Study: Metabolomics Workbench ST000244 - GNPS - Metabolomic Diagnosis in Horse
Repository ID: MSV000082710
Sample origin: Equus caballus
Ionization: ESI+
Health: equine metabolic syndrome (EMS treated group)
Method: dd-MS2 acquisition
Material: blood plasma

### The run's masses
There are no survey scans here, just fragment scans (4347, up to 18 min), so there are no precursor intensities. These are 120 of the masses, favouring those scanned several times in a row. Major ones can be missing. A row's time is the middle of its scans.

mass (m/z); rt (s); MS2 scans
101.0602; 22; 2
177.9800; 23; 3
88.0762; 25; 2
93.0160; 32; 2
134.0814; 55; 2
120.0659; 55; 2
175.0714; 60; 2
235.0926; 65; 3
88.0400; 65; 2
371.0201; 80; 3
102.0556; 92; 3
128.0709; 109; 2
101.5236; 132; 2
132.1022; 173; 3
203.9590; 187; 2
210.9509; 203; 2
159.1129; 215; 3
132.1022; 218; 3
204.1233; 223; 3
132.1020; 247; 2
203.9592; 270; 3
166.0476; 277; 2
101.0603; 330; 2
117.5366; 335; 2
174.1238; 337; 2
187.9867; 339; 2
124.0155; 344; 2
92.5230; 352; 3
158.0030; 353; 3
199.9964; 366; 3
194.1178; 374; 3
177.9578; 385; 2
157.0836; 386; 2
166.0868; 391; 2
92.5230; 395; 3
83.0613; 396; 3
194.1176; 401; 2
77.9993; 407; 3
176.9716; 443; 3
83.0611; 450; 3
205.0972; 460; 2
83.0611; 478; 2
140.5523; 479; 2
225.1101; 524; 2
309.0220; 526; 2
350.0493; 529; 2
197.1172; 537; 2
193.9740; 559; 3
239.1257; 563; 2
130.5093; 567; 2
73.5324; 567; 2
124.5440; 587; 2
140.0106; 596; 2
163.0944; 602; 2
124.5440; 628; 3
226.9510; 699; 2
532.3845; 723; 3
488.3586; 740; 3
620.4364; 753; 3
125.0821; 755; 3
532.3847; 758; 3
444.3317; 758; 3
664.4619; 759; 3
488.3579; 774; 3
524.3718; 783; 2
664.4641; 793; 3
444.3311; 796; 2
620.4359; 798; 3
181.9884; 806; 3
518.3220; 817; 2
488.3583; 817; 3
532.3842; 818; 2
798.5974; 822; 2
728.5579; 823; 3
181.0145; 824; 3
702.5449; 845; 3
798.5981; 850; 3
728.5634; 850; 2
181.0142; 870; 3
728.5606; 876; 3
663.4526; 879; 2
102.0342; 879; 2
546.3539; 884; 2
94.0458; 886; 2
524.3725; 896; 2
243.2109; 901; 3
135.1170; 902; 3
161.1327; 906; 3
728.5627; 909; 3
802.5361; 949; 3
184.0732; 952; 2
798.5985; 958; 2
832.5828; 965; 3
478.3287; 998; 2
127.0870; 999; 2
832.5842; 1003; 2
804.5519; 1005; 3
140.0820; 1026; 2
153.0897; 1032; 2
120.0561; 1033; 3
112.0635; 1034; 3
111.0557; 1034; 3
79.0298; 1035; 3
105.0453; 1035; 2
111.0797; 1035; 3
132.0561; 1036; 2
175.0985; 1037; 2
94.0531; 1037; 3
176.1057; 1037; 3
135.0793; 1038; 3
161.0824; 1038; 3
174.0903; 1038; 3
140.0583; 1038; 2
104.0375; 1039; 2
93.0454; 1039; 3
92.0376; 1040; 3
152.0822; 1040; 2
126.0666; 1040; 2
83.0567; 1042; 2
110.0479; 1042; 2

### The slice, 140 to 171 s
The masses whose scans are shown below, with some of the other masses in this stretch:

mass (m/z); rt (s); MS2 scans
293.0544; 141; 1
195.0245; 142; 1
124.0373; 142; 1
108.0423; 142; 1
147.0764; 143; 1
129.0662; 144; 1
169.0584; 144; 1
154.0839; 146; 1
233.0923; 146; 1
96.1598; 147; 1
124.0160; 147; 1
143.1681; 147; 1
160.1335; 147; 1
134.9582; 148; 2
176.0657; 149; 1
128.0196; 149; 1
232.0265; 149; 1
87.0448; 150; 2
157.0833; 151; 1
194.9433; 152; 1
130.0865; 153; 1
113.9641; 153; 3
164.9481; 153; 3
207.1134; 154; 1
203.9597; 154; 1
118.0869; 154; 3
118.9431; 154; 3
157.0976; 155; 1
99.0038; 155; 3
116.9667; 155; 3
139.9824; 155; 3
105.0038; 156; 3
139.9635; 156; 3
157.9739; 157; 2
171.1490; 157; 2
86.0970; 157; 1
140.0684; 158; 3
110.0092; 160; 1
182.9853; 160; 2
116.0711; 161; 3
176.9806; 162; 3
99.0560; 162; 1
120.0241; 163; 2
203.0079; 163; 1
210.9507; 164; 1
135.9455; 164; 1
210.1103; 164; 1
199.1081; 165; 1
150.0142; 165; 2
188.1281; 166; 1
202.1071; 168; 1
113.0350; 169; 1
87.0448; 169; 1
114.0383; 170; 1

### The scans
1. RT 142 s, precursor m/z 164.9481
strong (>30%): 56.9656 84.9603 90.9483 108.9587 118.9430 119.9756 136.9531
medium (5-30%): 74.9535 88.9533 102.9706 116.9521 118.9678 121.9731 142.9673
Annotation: Likely inorganic or metal-containing ion. Estimated probability 0.80.

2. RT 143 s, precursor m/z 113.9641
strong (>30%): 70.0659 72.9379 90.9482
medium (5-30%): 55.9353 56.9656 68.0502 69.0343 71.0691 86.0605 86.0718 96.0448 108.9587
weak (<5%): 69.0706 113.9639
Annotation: Probably not a sample metabolite as such: iron adduct ion, FeC2H4NO+. Estimated probability 0.97.

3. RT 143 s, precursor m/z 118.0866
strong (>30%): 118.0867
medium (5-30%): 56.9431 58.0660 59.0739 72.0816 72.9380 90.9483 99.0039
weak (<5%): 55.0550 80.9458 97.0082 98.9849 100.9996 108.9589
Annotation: The ion is C5H12NO2+.

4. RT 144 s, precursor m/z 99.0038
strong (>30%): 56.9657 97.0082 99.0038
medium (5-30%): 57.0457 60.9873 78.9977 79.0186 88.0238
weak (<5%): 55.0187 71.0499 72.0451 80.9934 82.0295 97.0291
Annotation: Precursor loses HF to 78.9977.

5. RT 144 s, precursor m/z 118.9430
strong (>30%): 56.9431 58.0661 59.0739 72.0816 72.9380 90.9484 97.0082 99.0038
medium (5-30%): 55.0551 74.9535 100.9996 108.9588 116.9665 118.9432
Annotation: Probably not a sample metabolite as such: iron adduct ion, FeCH3O3+. Estimated probability 0.97.

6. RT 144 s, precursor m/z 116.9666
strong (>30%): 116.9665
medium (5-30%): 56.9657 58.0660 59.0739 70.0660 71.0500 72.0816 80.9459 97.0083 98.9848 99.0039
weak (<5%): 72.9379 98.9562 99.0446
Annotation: Precursor loses H2O to 98.9562, 2 H2O to 80.9459.

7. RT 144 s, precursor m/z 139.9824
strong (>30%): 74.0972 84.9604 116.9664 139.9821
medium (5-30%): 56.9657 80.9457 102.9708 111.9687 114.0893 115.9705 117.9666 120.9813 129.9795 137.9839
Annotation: Likely inorganic or metal-containing ion. Estimated probability 0.80.

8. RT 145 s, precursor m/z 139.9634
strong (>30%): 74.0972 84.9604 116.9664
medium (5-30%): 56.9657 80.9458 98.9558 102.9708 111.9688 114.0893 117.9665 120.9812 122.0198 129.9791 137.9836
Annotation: Likely inorganic or metal-containing ion. Estimated probability 0.80.

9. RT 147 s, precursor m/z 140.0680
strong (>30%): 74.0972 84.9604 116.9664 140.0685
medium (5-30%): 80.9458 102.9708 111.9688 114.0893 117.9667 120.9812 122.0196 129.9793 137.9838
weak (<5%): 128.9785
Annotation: The ion is C5H11NNaO2+. This ion alone may not settle the call. Some main peaks are unassigned, so the spectrum may be mixed.

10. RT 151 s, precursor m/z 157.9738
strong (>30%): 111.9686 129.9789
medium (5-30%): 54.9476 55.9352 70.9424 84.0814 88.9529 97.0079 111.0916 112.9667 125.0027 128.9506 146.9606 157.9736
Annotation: Likely inorganic or metal-containing ion. Estimated probability 0.80.

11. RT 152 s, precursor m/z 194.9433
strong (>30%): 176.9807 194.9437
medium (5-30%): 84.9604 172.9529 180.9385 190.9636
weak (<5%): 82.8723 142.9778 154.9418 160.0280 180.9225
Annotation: Likely inorganic or metal-containing ion. Estimated probability 0.80.

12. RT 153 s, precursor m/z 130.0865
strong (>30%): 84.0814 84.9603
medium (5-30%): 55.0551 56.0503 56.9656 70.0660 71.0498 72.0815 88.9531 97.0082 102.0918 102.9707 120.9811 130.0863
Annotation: The ion is C6H12NO2+. Possibly formed in the source. Estimated probability 0.92.
Peak assignments:
  130.0863 C6H12NO2+ (precursor)
  102.0918 C5H12NO+
  84.0814 C5H10N+
  72.0815 C4H10N+
  71.0498 C4H7O+
  70.0660 C4H8N+
  56.0503 C3H6N+
  55.0551 C4H7+

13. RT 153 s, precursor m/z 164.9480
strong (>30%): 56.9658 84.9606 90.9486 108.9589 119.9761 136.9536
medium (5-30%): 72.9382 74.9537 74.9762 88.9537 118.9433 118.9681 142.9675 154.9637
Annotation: Likely inorganic or metal-containing ion. Estimated probability 0.80.

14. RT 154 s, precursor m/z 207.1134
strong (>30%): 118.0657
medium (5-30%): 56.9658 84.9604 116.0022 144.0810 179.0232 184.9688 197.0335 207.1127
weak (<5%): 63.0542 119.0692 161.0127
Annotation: Ion formula probably C11H15N2O2+. Estimated probability 0.73.
Peak assignments:
  207.1127 C11H15N2O2+ (precursor)
  144.0810 C10H10N+
  118.0657 C8H8N+

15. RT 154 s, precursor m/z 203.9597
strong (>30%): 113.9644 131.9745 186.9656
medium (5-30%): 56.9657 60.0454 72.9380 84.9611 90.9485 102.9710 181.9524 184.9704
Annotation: Likely inorganic or metal-containing ion. Estimated probability 0.80.

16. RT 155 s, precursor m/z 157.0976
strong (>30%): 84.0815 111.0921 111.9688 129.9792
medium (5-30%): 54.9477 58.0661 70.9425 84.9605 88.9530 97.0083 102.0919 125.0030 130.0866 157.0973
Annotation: C7H13N2O2+; most likely C7H12N2O2 as [M+H]+. No structure assigned. Some main peaks are unassigned, so the spectrum may be mixed.

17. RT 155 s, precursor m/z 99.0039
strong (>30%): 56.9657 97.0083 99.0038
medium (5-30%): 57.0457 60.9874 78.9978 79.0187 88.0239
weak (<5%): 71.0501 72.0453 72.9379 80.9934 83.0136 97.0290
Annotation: Precursor loses HF to 78.9978.

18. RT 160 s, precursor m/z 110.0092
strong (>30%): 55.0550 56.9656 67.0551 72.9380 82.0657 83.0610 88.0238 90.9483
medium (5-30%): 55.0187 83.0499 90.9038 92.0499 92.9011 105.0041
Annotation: No annotation.

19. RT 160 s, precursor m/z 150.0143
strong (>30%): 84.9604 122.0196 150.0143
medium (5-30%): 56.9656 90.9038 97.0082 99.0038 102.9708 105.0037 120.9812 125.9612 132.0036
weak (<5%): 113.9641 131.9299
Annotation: Likely inorganic or metal-containing ion. Estimated probability 0.80.

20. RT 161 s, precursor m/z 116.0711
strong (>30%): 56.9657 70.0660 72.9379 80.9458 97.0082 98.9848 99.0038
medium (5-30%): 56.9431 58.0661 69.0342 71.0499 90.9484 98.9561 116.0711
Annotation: C5H10NO2+; most likely C5H9NO2 as [M+H]+. No structure assigned. Some main peaks are unassigned, so the spectrum may be mixed.

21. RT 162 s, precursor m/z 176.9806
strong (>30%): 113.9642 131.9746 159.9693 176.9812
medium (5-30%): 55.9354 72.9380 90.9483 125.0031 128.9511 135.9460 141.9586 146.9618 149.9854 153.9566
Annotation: Likely inorganic or metal-containing ion. Estimated probability 0.80.

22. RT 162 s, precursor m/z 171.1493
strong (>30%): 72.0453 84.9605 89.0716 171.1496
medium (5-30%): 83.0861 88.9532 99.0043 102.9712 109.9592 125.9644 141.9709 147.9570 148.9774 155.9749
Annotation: Ion formula probably C9H19N2O+.

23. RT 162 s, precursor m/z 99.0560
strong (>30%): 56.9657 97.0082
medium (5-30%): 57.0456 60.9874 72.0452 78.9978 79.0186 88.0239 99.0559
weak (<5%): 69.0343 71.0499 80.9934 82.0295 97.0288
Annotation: Ion formula probably C4H7N2O+. The call may need more than this one scan. Some main peaks are unassigned, so the spectrum may be mixed.

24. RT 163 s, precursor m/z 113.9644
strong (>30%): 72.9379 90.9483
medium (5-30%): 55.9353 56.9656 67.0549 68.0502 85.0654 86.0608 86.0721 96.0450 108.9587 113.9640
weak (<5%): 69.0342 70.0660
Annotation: Probably not a sample metabolite as such: iron adduct ion, FeC2H4NO+. Estimated probability 0.97.

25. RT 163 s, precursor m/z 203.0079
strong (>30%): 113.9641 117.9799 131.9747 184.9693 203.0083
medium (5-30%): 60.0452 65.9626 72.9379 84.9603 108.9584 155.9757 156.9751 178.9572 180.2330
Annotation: Likely inorganic or metal-containing ion. Estimated probability 0.80.

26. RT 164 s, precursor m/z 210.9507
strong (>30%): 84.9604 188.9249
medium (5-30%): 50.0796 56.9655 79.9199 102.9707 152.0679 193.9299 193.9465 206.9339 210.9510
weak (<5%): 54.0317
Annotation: Likely inorganic or metal-containing ion. Estimated probability 0.80.

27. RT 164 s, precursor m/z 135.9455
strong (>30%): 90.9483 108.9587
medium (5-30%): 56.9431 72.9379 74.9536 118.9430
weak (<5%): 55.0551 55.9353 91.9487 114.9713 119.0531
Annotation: Likely inorganic or metal-containing ion. Estimated probability 0.80.

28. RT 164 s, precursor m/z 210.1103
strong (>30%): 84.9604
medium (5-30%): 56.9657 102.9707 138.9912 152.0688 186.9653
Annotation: The ion is C9H17NNaO3+. This ion alone may not settle the call. Some main peaks are unassigned, so the spectrum may be mixed.

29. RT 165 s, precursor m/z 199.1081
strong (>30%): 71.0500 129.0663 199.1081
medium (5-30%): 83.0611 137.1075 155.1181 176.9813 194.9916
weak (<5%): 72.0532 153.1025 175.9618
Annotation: C9H15N2O3+; most likely C9H14N2O3 as [M+H]+. No structure assigned. Estimated probability 0.77.
Peak assignments:
  199.1081 C9H15N2O3+ (precursor)
  155.1181 C8H15N2O+
  137.1075 C8H13N2+
  129.0663 C5H9N2O2+
  83.0611 C4H7N2+
  71.0500 C4H7O+

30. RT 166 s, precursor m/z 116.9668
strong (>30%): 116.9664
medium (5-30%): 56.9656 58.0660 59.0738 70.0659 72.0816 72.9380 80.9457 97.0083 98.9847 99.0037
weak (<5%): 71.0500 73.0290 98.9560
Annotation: Precursor loses H2O to 98.9560, 2 H2O to 80.9457.

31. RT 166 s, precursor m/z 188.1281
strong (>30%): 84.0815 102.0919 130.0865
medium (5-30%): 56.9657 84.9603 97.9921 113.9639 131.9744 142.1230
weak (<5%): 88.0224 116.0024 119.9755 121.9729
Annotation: C9H18NO3+; most likely C9H17NO3 as [M+H]+. No structure assigned. Estimated probability 0.96.
Peak assignments:
  142.1230 C8H16NO+
  130.0865 C6H12NO2+
  102.0919 C5H12NO+
  84.0815 C5H10N+
Ranked candidates for C9H17NO3 [M+H]+:
  CCC(NC(C)CC(C)=O)C(=O)O (in silico): 20%
  CC(=O)CC(C)NC(C)(C)C(=O)O: 12%
  3-methyl-2-(3-oxobutylamino)butanoic acid, CC(=O)CCNC(C(=O)O)C(C)C: 3%
  not listed: 65%

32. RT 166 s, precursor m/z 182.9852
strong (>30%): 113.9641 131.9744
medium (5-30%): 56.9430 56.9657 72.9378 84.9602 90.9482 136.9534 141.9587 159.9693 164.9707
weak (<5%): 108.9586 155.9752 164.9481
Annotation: Likely inorganic or metal-containing ion. Estimated probability 0.80.

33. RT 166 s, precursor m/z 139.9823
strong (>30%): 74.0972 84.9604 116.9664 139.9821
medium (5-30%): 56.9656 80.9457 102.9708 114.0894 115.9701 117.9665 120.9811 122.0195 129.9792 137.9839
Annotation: Likely inorganic or metal-containing ion. Estimated probability 0.80.

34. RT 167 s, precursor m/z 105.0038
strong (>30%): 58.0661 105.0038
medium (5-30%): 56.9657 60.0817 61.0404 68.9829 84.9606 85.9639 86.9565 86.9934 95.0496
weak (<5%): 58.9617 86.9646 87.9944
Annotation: Precursor loses H2O to 86.9934, 2 H2O to 68.9829.

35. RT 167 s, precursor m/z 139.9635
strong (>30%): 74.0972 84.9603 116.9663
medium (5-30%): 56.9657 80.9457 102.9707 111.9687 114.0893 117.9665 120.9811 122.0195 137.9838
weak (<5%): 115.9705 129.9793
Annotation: Likely inorganic or metal-containing ion. Estimated probability 0.80.

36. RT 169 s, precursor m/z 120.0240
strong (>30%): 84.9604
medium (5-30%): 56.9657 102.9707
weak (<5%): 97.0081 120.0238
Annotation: Likely inorganic or metal-containing ion. Estimated probability 0.80.

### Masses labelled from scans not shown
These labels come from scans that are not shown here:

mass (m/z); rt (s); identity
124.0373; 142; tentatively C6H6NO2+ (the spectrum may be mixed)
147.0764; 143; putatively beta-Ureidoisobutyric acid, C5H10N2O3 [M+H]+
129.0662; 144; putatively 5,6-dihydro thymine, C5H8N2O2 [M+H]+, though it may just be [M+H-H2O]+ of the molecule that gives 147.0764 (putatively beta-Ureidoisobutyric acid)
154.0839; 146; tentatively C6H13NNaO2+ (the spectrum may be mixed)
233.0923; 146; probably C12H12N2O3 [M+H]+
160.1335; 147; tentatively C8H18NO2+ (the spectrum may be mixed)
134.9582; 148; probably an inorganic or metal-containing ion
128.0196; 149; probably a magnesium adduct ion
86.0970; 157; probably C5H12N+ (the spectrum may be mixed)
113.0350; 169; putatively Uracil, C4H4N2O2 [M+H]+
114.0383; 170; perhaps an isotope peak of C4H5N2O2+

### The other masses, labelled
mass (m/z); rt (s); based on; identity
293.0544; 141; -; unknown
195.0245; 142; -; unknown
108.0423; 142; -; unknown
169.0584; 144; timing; probably [M+Na]+ of the molecule that gives 147.0764 (putatively beta-Ureidoisobutyric acid)
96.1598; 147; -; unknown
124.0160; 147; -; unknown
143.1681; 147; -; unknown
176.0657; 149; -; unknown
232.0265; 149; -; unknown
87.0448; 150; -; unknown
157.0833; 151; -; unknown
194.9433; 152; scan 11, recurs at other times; probably an inorganic or metal-containing ion (perhaps background, or a peak's tail)
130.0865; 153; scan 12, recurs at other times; probably C6H12NO2+ (perhaps background, or a peak's tail)
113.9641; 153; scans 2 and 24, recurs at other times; probably an iron adduct ion (perhaps background, or a peak's tail)
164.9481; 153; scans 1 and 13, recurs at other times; probably an inorganic or metal-containing ion (perhaps background, or a peak's tail)
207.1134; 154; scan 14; tentatively C11H15N2O2+
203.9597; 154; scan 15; probably an inorganic or metal-containing ion
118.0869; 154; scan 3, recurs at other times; probably C5H12NO2+ (perhaps background, or a peak's tail)
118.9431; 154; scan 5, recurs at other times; probably an iron adduct ion (perhaps background, or a peak's tail)
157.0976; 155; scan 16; probably C7H12N2O2 [M+H]+ (the spectrum may be mixed)
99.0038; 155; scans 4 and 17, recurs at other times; unknown (perhaps background, or a peak's tail)
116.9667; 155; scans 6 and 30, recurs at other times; unknown (perhaps background, or a peak's tail)
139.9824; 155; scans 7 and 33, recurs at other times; probably an inorganic or metal-containing ion (perhaps background, or a peak's tail)
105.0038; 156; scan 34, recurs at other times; unknown (perhaps background, or a peak's tail)
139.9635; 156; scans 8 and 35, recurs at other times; probably an inorganic or metal-containing ion (perhaps background, or a peak's tail)
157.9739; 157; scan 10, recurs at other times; probably an inorganic or metal-containing ion (perhaps background, or a peak's tail)
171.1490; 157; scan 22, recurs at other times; tentatively C9H19N2O+ (perhaps background, or a peak's tail)
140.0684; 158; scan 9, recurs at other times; probably C5H11NNaO2+ (the spectrum may be mixed) (perhaps background, or a peak's tail)
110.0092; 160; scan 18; unknown
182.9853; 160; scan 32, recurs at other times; probably an inorganic or metal-containing ion (perhaps background, or a peak's tail)
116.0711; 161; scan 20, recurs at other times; probably C5H9NO2 [M+H]+ (the spectrum may be mixed) (perhaps background, or a peak's tail)
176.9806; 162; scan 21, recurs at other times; probably an inorganic or metal-containing ion (perhaps background, or a peak's tail)
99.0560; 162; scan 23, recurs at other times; tentatively C4H7N2O+ (the spectrum may be mixed) (perhaps background, or a peak's tail)
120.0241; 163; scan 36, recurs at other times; probably an inorganic or metal-containing ion (perhaps background, or a peak's tail)
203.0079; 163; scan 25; probably an inorganic or metal-containing ion
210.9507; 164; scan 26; probably an inorganic or metal-containing ion
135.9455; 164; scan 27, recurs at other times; probably an inorganic or metal-containing ion (perhaps background, or a peak's tail)
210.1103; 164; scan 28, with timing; probably [M+Na]+ of the molecule that gives 188.1281 (C9H17NO3)
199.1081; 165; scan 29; probably C9H14N2O3 [M+H]+
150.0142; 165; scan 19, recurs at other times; probably an inorganic or metal-containing ion (perhaps background, or a peak's tail)
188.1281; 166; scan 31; probably C9H17NO3 [M+H]+
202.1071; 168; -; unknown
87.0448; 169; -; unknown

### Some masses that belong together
- At 143 s, 2 masses probably come from one molecule, putatively beta-Ureidoisobutyric acid (C5H10N2O3): 147.0764 [M+H]+ and 169.0584 [M+Na]+.
- At 166 s, 2 masses probably come from one molecule, C9H17NO3: 188.1281 [M+H]+ and 210.1103 [M+Na]+.